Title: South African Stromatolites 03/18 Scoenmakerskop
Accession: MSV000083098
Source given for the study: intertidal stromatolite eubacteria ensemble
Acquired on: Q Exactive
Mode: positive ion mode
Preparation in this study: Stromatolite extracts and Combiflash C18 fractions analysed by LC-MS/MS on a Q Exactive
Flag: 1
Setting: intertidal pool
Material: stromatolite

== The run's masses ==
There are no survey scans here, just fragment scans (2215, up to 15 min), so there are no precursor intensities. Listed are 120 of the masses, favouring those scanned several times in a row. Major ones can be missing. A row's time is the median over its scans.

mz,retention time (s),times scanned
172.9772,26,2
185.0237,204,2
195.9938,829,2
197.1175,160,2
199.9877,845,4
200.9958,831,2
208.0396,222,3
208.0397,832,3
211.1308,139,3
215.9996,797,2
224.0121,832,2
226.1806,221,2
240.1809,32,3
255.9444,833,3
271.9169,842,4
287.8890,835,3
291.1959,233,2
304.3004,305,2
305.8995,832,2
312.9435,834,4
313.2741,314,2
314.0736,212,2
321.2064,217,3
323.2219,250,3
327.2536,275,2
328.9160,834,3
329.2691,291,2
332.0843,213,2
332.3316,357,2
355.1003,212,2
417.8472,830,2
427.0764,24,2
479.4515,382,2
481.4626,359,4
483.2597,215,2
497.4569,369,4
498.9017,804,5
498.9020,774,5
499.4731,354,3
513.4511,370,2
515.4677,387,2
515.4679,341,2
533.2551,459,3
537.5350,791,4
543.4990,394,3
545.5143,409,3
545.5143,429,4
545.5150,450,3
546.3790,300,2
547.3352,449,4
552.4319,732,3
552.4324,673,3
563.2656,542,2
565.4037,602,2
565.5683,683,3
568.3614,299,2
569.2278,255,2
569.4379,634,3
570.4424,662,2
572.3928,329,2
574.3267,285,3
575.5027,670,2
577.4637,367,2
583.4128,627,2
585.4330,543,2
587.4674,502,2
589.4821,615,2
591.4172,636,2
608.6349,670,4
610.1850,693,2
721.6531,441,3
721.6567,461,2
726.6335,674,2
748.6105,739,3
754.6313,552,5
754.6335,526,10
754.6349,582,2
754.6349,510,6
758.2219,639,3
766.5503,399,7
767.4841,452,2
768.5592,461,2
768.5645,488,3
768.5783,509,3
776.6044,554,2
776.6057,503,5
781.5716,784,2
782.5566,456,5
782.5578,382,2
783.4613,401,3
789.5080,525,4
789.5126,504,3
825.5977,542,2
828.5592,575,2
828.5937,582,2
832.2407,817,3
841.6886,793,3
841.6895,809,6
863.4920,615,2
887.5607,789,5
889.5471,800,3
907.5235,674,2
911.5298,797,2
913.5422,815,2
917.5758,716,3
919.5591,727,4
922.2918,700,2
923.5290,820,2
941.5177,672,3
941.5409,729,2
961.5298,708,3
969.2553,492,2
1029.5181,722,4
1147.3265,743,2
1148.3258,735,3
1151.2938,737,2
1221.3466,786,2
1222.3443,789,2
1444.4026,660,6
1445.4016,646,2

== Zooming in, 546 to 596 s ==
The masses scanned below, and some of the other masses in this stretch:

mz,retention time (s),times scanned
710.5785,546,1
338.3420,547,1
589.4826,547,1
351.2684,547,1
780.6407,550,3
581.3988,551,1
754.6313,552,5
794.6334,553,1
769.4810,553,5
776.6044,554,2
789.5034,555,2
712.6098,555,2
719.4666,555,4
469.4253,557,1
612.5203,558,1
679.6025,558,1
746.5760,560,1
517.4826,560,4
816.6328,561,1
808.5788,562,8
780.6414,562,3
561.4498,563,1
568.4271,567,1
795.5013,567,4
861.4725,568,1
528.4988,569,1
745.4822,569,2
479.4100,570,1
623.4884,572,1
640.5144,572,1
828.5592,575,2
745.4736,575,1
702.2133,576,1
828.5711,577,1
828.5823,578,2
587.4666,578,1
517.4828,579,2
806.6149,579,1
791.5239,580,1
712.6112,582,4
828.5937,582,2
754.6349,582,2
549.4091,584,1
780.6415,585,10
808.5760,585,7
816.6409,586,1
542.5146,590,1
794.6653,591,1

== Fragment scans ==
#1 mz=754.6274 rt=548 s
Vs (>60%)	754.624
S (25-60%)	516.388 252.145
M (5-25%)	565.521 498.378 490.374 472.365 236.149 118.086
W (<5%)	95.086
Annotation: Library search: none. No confident formula. By mass alone: 118.086 C5H12NO2+, 95.086 C7H11+.

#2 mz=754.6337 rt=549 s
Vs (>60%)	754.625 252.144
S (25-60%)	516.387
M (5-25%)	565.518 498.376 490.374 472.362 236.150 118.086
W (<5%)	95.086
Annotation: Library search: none. No confident formula. By mass alone: 118.086 C5H12NO2+, 95.086 C7H11+.

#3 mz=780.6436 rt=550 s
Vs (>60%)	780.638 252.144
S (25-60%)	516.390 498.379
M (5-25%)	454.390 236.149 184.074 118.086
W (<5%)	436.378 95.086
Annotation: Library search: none. No confident formula. By mass alone: 118.086 C5H12NO2+, 95.086 C7H11+.

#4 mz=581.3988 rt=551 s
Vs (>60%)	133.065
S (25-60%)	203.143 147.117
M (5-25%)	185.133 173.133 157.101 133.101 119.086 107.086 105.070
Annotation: The ion is C40H53O3+. Estimated probability 0.96.
Peak formulas, by exact mass: 203.143 C14H19O+ | 185.133 C14H17+ | 173.133 C13H17+ | 157.101 C12H13+ | 147.117 C11H15+ | 133.101 C10H13+ | 133.065 C9H9O+ | 119.086 C9H11+ | 107.086 C8H11+ | 105.070 C8H9+

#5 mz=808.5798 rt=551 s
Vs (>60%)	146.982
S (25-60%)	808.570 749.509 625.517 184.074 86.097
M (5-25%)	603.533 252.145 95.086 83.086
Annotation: C44H84NNaO8P+; most likely C44H84NO8P as [M+Na]+. No structure assigned. Estimated probability 0.71. Class: Glycerophospholipids.
Peak formulas, by exact mass: 749.509 C41H75NaO8P+ | 146.982 C2H5NaO4P+ | 95.086 C7H11+ | 86.097 C5H12N+ | 83.086 C6H11+

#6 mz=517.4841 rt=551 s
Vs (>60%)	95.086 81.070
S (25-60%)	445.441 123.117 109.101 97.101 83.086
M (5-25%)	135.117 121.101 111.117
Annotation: C31H65O5+; most likely C31H64O5 as [M+H]+. No structure assigned. Estimated probability 0.97.
Peak formulas, by exact mass: 445.441 C31H57O+ | 135.117 C10H15+ | 123.117 C9H15+ | 121.101 C9H13+ | 111.117 C8H15+ | 109.101 C8H13+ | 97.101 C7H13+ | 95.086 C7H11+ | 83.086 C6H11+ | 81.070 C6H9+

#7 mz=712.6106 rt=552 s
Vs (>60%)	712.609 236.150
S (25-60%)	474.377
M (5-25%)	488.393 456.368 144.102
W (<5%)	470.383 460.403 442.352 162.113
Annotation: Level 3: DGTS 32:0 | C42H81NO7 | [M+H]+.
Peak formulas, by exact mass: 712.609 C42H82NO7+ (precursor) | 456.368 C26H50NO5+ | 442.352 C25H48NO5+ | 236.150 C10H22NO5+ | 162.113 C7H16NO3+ | 144.102 C7H14NO2+

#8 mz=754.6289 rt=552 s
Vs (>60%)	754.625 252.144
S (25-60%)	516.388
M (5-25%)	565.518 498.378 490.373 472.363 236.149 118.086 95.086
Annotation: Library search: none. No confident formula. By mass alone: 118.086 C5H12NO2+, 95.086 C7H11+.

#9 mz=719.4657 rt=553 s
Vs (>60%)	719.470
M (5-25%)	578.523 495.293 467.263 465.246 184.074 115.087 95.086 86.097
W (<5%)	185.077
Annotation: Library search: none. No confident formula. By mass alone: 115.087 C5H11N2O+, 95.086 C7H11+, 86.097 C5H12N+.

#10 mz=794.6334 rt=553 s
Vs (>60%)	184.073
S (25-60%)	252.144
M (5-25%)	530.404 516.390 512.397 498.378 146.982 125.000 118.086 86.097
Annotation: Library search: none. No confident formula. By mass alone: 118.086 C5H12NO2+, 86.097 C5H12N+.

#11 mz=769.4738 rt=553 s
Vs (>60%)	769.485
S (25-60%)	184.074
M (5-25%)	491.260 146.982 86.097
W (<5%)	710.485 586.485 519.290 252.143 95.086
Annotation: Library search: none. No confident formula. By mass alone: 95.086 C7H11+, 86.097 C5H12N+.

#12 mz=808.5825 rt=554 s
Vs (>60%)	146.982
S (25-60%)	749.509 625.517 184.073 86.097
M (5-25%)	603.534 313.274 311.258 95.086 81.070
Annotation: Ion formula probably C44H84NNaO8P+. Estimated probability 0.77. Class: Glycerophospholipids.
Peak formulas, by exact mass: 749.509 C41H75NaO8P+ | 313.274 C19H37O3+ | 311.258 C19H35O3+ | 146.982 C2H5NaO4P+ | 95.086 C7H11+ | 86.097 C5H12N+ | 81.070 C6H9+

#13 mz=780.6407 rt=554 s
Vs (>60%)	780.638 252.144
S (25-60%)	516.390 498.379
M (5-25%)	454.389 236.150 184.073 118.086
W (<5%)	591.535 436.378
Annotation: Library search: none. No confident formula. By mass alone: 118.086 C5H12NO2+.

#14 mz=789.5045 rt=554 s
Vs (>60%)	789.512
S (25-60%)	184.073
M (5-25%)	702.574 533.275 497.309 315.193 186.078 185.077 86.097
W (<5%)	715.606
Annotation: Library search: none. No confident formula. By mass alone: 86.097 C5H12N+.

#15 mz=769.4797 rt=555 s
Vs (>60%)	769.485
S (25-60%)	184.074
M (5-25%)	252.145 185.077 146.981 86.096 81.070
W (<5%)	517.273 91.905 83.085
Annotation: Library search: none. No confident formula. By mass alone: 86.096 C5H12N+, 83.085 C6H11+, 81.070 C6H9+.

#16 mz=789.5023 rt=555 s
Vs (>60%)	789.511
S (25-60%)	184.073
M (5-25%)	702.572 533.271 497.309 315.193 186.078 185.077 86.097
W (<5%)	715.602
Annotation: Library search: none. No confident formula. By mass alone: 86.097 C5H12N+.

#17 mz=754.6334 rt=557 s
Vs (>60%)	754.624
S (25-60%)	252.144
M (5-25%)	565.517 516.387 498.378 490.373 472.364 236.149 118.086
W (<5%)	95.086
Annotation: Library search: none. No confident formula. By mass alone: 118.086 C5H12NO2+, 95.086 C7H11+.

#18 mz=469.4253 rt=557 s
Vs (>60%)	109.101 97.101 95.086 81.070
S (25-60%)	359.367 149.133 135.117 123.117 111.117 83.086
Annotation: [M+H]+ of MG 26:1, C29H56O4. Estimated probability 0.92.
Peak formulas, by exact mass: 359.367 C26H47+ | 149.133 C11H17+ | 135.117 C10H15+ | 123.117 C9H15+ | 111.117 C8H15+ | 109.101 C8H13+ | 97.101 C7H13+ | 95.086 C7H11+ | 83.086 C6H11+ | 81.070 C6H9+

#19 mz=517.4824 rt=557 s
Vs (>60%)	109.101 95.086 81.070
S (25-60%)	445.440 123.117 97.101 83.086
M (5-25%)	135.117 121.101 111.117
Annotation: C31H65O5+; most likely C31H64O5 as [M+H]+. No structure assigned. Estimated probability 0.97. Class: Fatty Acyls.
Peak formulas, by exact mass: 445.440 C31H57O+ | 135.117 C10H15+ | 123.117 C9H15+ | 121.101 C9H13+ | 111.117 C8H15+ | 109.101 C8H13+ | 97.101 C7H13+ | 95.086 C7H11+ | 83.086 C6H11+ | 81.070 C6H9+

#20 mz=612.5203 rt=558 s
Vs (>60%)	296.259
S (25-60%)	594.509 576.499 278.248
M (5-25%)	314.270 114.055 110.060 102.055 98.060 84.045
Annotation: Tentatively the lipid Cer 36:2;O5 (C36H69NO6, [M+H]+). Estimated probability 0.71.
Peak formulas, by exact mass: 594.509 C36H68NO5+ | 576.499 C36H66NO4+ | 314.270 C18H36NO3+ | 296.259 C18H34NO2+ | 278.248 C18H32NO+ | 114.055 C5H8NO2+ | 110.060 C6H8NO+ | 102.055 C4H8NO2+ | 98.060 C5H8NO+ | 84.045 C4H6NO+

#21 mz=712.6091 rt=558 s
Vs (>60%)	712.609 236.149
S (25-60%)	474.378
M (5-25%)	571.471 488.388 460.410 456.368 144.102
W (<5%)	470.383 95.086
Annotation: [M+H]+ of DGTS 32:0, C42H81NO7 (rule-based lipid annotation).
Peak formulas, by exact mass: 712.609 C42H82NO7+ (precursor) | 474.378 C26H52NO6+ | 470.383 C27H52NO5+ | 456.368 C26H50NO5+ | 236.149 C10H22NO5+ | 144.102 C7H14NO2+ | 95.086 C7H11+

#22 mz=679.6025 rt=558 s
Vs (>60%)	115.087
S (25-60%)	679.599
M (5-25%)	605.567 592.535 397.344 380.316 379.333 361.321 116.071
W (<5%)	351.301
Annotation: C41H79N2O5+; most likely C41H78N2O5 as [M+H]+. No structure assigned. Estimated probability 0.96. Class: Carboxylic acids and derivatives.
Candidates for C41H78N2O5 [M+H]+, with the chance of each: 10% CCCCCCCCC=CCCCCCCCC(=O)OC(CCCCCCCCCCCCCCC)CC(=O)NC(CCCN)C(=O)O (in silico) | 10% CCCCCCCCC=CCCCCCCCC(=O)OC(CCCCCCCCC)CCCCCCCC(=O)NC(CCCN)C(=O)O | 80% none of these
Peak formulas, by exact mass: 679.599 C41H79N2O5+ (precursor) | 592.535 C40H68N2O+• | 397.344 C23H45N2O3+ | 380.316 C23H42NO3+ | 379.333 C23H43N2O2+ | 361.321 C23H41N2O+ | 351.301 C21H39N2O2+ | 116.071 C5H10NO2+ | 115.087 C5H11N2O+

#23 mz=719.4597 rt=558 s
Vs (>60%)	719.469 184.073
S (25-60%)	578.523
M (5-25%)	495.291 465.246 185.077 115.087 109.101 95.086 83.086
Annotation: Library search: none. No confident formula. By mass alone: 115.087 C5H11N2O+, 109.101 C8H13+, 95.086 C7H11+, 83.086 C6H11+.

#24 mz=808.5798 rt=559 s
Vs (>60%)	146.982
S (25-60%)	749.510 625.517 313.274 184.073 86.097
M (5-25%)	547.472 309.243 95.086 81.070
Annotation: Ion formula probably C44H84NNaO8P+. Estimated probability 0.77. Class: Glycerophospholipids.
Peak formulas, by exact mass: 749.510 C41H75NaO8P+ | 313.274 C19H37O3+ | 309.243 C19H33O3+ | 146.982 C2H5NaO4P+ | 95.086 C7H11+ | 86.097 C5H12N+ | 81.070 C6H9+

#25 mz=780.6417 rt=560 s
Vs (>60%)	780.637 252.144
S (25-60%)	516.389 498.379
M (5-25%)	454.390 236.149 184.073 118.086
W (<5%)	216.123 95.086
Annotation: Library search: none. No confident formula. By mass alone: 118.086 C5H12NO2+, 95.086 C7H11+.

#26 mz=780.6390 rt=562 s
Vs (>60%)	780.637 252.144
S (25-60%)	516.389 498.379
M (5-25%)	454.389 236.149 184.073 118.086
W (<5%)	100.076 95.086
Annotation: Ion formula probably C46H86NO8+. Estimated probability 0.62.
Peak formulas, by exact mass: 780.637 C46H86NO8+ (precursor) | 516.389 C28H54NO7+ | 498.379 C28H52NO6+ | 454.389 C27H52NO4+ | 252.144 C10H22NO6+ | 236.149 C10H22NO5+ | 118.086 C5H12NO2+ | 100.076 C5H10NO+ | 95.086 C7H11+

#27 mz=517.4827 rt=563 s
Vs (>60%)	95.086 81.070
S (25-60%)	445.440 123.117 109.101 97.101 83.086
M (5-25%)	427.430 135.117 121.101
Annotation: C31H65O5+; most likely C31H64O5 as [M+H]+. No structure assigned. Estimated probability 0.97. Class: Fatty Acyls.
Peak formulas, by exact mass: 445.440 C31H57O+ | 427.430 C31H55+ | 135.117 C10H15+ | 123.117 C9H15+ | 121.101 C9H13+ | 109.101 C8H13+ | 97.101 C7H13+ | 95.086 C7H11+ | 83.086 C6H11+ | 81.070 C6H9+

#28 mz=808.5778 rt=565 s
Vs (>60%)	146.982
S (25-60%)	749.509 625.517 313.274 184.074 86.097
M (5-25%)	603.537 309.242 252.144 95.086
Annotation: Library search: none. No confident formula. By mass alone: 95.086 C7H11+, 86.097 C5H12N+.

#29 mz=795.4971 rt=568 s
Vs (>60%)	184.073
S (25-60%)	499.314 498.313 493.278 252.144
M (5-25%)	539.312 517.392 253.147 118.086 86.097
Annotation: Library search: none. No confident formula. By mass alone: 118.086 C5H12NO2+, 86.097 C5H12N+.

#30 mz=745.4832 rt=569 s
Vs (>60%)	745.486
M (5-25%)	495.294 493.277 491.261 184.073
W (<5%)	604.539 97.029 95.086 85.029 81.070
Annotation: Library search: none. No confident formula. By mass alone: 97.029 C5H5O2+, 95.086 C7H11+, 85.029 C4H5O2+, 81.070 C6H9+.

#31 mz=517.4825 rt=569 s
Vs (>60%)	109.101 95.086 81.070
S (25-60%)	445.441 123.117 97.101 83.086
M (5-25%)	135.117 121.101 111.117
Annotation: C31H65O5+; most likely C31H64O5 as [M+H]+. No structure assigned. Estimated probability 0.97. Class: Fatty Acyls.
Peak formulas, by exact mass: 445.441 C31H57O+ | 135.117 C10H15+ | 123.117 C9H15+ | 121.101 C9H13+ | 111.117 C8H15+ | 109.101 C8H13+ | 97.101 C7H13+ | 95.086 C7H11+ | 83.086 C6H11+ | 81.070 C6H9+

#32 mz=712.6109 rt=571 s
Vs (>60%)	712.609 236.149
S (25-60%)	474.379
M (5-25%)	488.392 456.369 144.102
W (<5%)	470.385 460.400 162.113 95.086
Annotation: Level 3: DGTS 32:0 | C42H81NO7 | [M+H]+. Only the total of carbons and double bonds is known.
Peak formulas, by exact mass: 712.609 C42H82NO7+ (precursor) | 474.379 C26H52NO6+ | 460.400 C26H54NO5+ | 456.369 C26H50NO5+ | 236.149 C10H22NO5+ | 144.102 C7H14NO2+

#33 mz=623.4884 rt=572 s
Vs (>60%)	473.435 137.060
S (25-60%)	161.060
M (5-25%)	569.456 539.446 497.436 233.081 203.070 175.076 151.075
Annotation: C37H67O7+; most likely C37H66O7 as [M+H]+. No structure assigned. Estimated probability 0.75.
Peak formulas, by exact mass: 569.456 C37H61O4+ | 539.446 C36H59O3+ | 497.436 C34H57O2+ | 473.435 C32H57O2+ | 233.081 C13H13O4+ | 203.070 C12H11O3+ | 175.076 C11H11O2+ | 161.060 C10H9O2+ | 151.075 C9H11O2+ | 137.060 C8H9O2+

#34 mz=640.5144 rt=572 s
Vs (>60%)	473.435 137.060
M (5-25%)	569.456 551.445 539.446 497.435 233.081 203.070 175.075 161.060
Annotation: Elutes with scan 33, and together they fit one molecule, C37H66O7, as [M+H]+ there and [M+NH4]+ here. That would make the ion C37H70NO7+.
Peak formulas, by exact mass: 569.456 C37H61O4+ | 551.445 C37H59O3+ | 539.446 C36H59O3+ | 497.435 C34H57O2+ | 473.435 C32H57O2+ | 233.081 C13H13O4+ | 203.070 C12H11O3+ | 175.075 C11H11O2+ | 161.060 C10H9O2+ | 137.060 C8H9O2+

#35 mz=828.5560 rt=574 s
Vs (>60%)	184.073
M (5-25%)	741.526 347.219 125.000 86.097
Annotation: Lipid: PC 40:9 (C48H78NO8P, [M+H]+).
Peak formulas, by exact mass: 184.073 C5H15NO4P+ | 125.000 C2H6O4P+ | 86.097 C5H12N+

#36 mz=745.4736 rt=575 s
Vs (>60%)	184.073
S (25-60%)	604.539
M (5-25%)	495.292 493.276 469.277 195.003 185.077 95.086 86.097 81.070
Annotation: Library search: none. No confident formula. By mass alone: 95.086 C7H11+, 86.097 C5H12N+, 81.070 C6H9+.

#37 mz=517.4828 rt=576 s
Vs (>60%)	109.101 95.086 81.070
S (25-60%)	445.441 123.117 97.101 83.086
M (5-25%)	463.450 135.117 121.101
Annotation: C31H65O5+; most likely C31H64O5 as [M+H]+. No structure assigned. Estimated probability 0.97. Class: Fatty Acyls.
Peak formulas, by exact mass: 463.450 C31H59O2+ | 445.441 C31H57O+ | 135.117 C10H15+ | 123.117 C9H15+ | 121.101 C9H13+ | 109.101 C8H13+ | 97.101 C7H13+ | 95.086 C7H11+ | 83.086 C6H11+ | 81.070 C6H9+

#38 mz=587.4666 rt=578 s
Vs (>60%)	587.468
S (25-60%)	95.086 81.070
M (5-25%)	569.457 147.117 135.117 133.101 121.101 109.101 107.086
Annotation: Ion formula probably C37H63O5+. Estimated probability 0.88. Class: Glycerolipids.
Peak formulas, by exact mass: 587.468 C37H63O5+ (precursor) | 569.457 C37H61O4+ | 147.117 C11H15+ | 135.117 C10H15+ | 133.101 C10H13+ | 121.101 C9H13+ | 109.101 C8H13+ | 107.086 C8H11+ | 95.086 C7H11+ | 81.070 C6H9+

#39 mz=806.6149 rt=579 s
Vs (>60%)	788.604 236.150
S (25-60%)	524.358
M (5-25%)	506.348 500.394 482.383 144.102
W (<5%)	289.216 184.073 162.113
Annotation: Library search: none. No confident formula. Precursor loses H2O to 788.604. By mass alone: 144.102 C7H14NO2+.

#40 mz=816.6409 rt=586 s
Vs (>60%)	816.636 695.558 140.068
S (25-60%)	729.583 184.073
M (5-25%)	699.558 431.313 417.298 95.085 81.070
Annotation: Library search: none. No confident formula. By mass alone: 95.085 C7H11+, 81.070 C6H9+.

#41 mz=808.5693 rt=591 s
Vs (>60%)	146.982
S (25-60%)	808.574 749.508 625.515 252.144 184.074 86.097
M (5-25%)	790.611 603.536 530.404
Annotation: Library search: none. No confident formula. By mass alone: 86.097 C5H12N+.

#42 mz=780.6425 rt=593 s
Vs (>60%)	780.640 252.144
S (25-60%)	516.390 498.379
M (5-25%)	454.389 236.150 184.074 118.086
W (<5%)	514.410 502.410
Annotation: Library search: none. No confident formula. By mass alone: 118.086 C5H12NO2+.

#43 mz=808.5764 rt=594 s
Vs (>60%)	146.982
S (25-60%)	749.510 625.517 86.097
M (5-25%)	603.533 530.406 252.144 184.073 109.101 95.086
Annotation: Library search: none. No confident formula. By mass alone: 109.101 C8H13+, 95.086 C7H11+, 86.097 C5H12N+.

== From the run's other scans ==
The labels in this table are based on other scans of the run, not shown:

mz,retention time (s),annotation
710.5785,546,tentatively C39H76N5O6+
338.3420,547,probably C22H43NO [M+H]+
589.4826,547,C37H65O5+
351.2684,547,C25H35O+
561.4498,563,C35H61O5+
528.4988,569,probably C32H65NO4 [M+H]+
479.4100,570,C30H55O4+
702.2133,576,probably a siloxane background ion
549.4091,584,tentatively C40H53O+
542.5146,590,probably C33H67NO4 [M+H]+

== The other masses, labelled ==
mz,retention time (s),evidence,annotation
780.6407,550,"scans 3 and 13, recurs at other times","no label (perhaps background, or a peak's tail)"
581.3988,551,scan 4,C40H53O3+
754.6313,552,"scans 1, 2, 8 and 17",no label
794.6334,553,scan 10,no label
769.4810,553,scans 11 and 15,no label
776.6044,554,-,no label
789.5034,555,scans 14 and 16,no label
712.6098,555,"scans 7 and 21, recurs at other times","DGTS 32:0, C42H81NO7 [M+H]+ (perhaps background, or a peak's tail)"
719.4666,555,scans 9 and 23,no label
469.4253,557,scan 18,"MG 26:1, C29H56O4 [M+H]+"
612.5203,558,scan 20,"tentatively Cer 36:2;O5, C36H69NO6 [M+H]+"
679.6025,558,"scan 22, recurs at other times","probably C41H78N2O5 [M+H]+ (perhaps background, or a peak's tail)"
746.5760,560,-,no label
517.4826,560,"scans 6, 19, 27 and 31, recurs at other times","probably C31H64O5 [M+H]+ (perhaps background, or a peak's tail)"
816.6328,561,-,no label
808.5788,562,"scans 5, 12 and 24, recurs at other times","probably C44H84NO8P [M+Na]+ (perhaps background, or a peak's tail)"
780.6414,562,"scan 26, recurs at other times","tentatively C46H86NO8+ (perhaps background, or a peak's tail)"
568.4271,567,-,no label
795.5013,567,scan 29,no label
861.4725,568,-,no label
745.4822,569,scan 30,no label
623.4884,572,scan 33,probably C37H66O7 [M+H]+
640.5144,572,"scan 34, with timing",probably [M+NH4]+ of the molecule that gives 623.4884 (C37H66O7)
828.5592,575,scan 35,"PC 40:9, C48H78NO8P [M+H]+"
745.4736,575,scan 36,no label
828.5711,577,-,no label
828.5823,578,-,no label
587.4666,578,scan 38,tentatively C37H63O5+
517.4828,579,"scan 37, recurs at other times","probably C31H64O5 [M+H]+ (perhaps background, or a peak's tail)"
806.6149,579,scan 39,no label
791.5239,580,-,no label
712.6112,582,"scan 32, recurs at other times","DGTS 32:0, C42H81NO7 [M+H]+ (perhaps background, or a peak's tail)"
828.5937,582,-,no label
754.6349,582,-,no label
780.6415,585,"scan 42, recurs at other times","no label (perhaps background, or a peak's tail)"
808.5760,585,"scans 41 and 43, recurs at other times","no label (perhaps background, or a peak's tail)"
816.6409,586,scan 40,no label
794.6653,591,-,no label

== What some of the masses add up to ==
- At 572 s, 2 masses probably come from one molecule, C37H66O7: 623.4884 [M+H]+ and 640.5144 [M+NH4]+.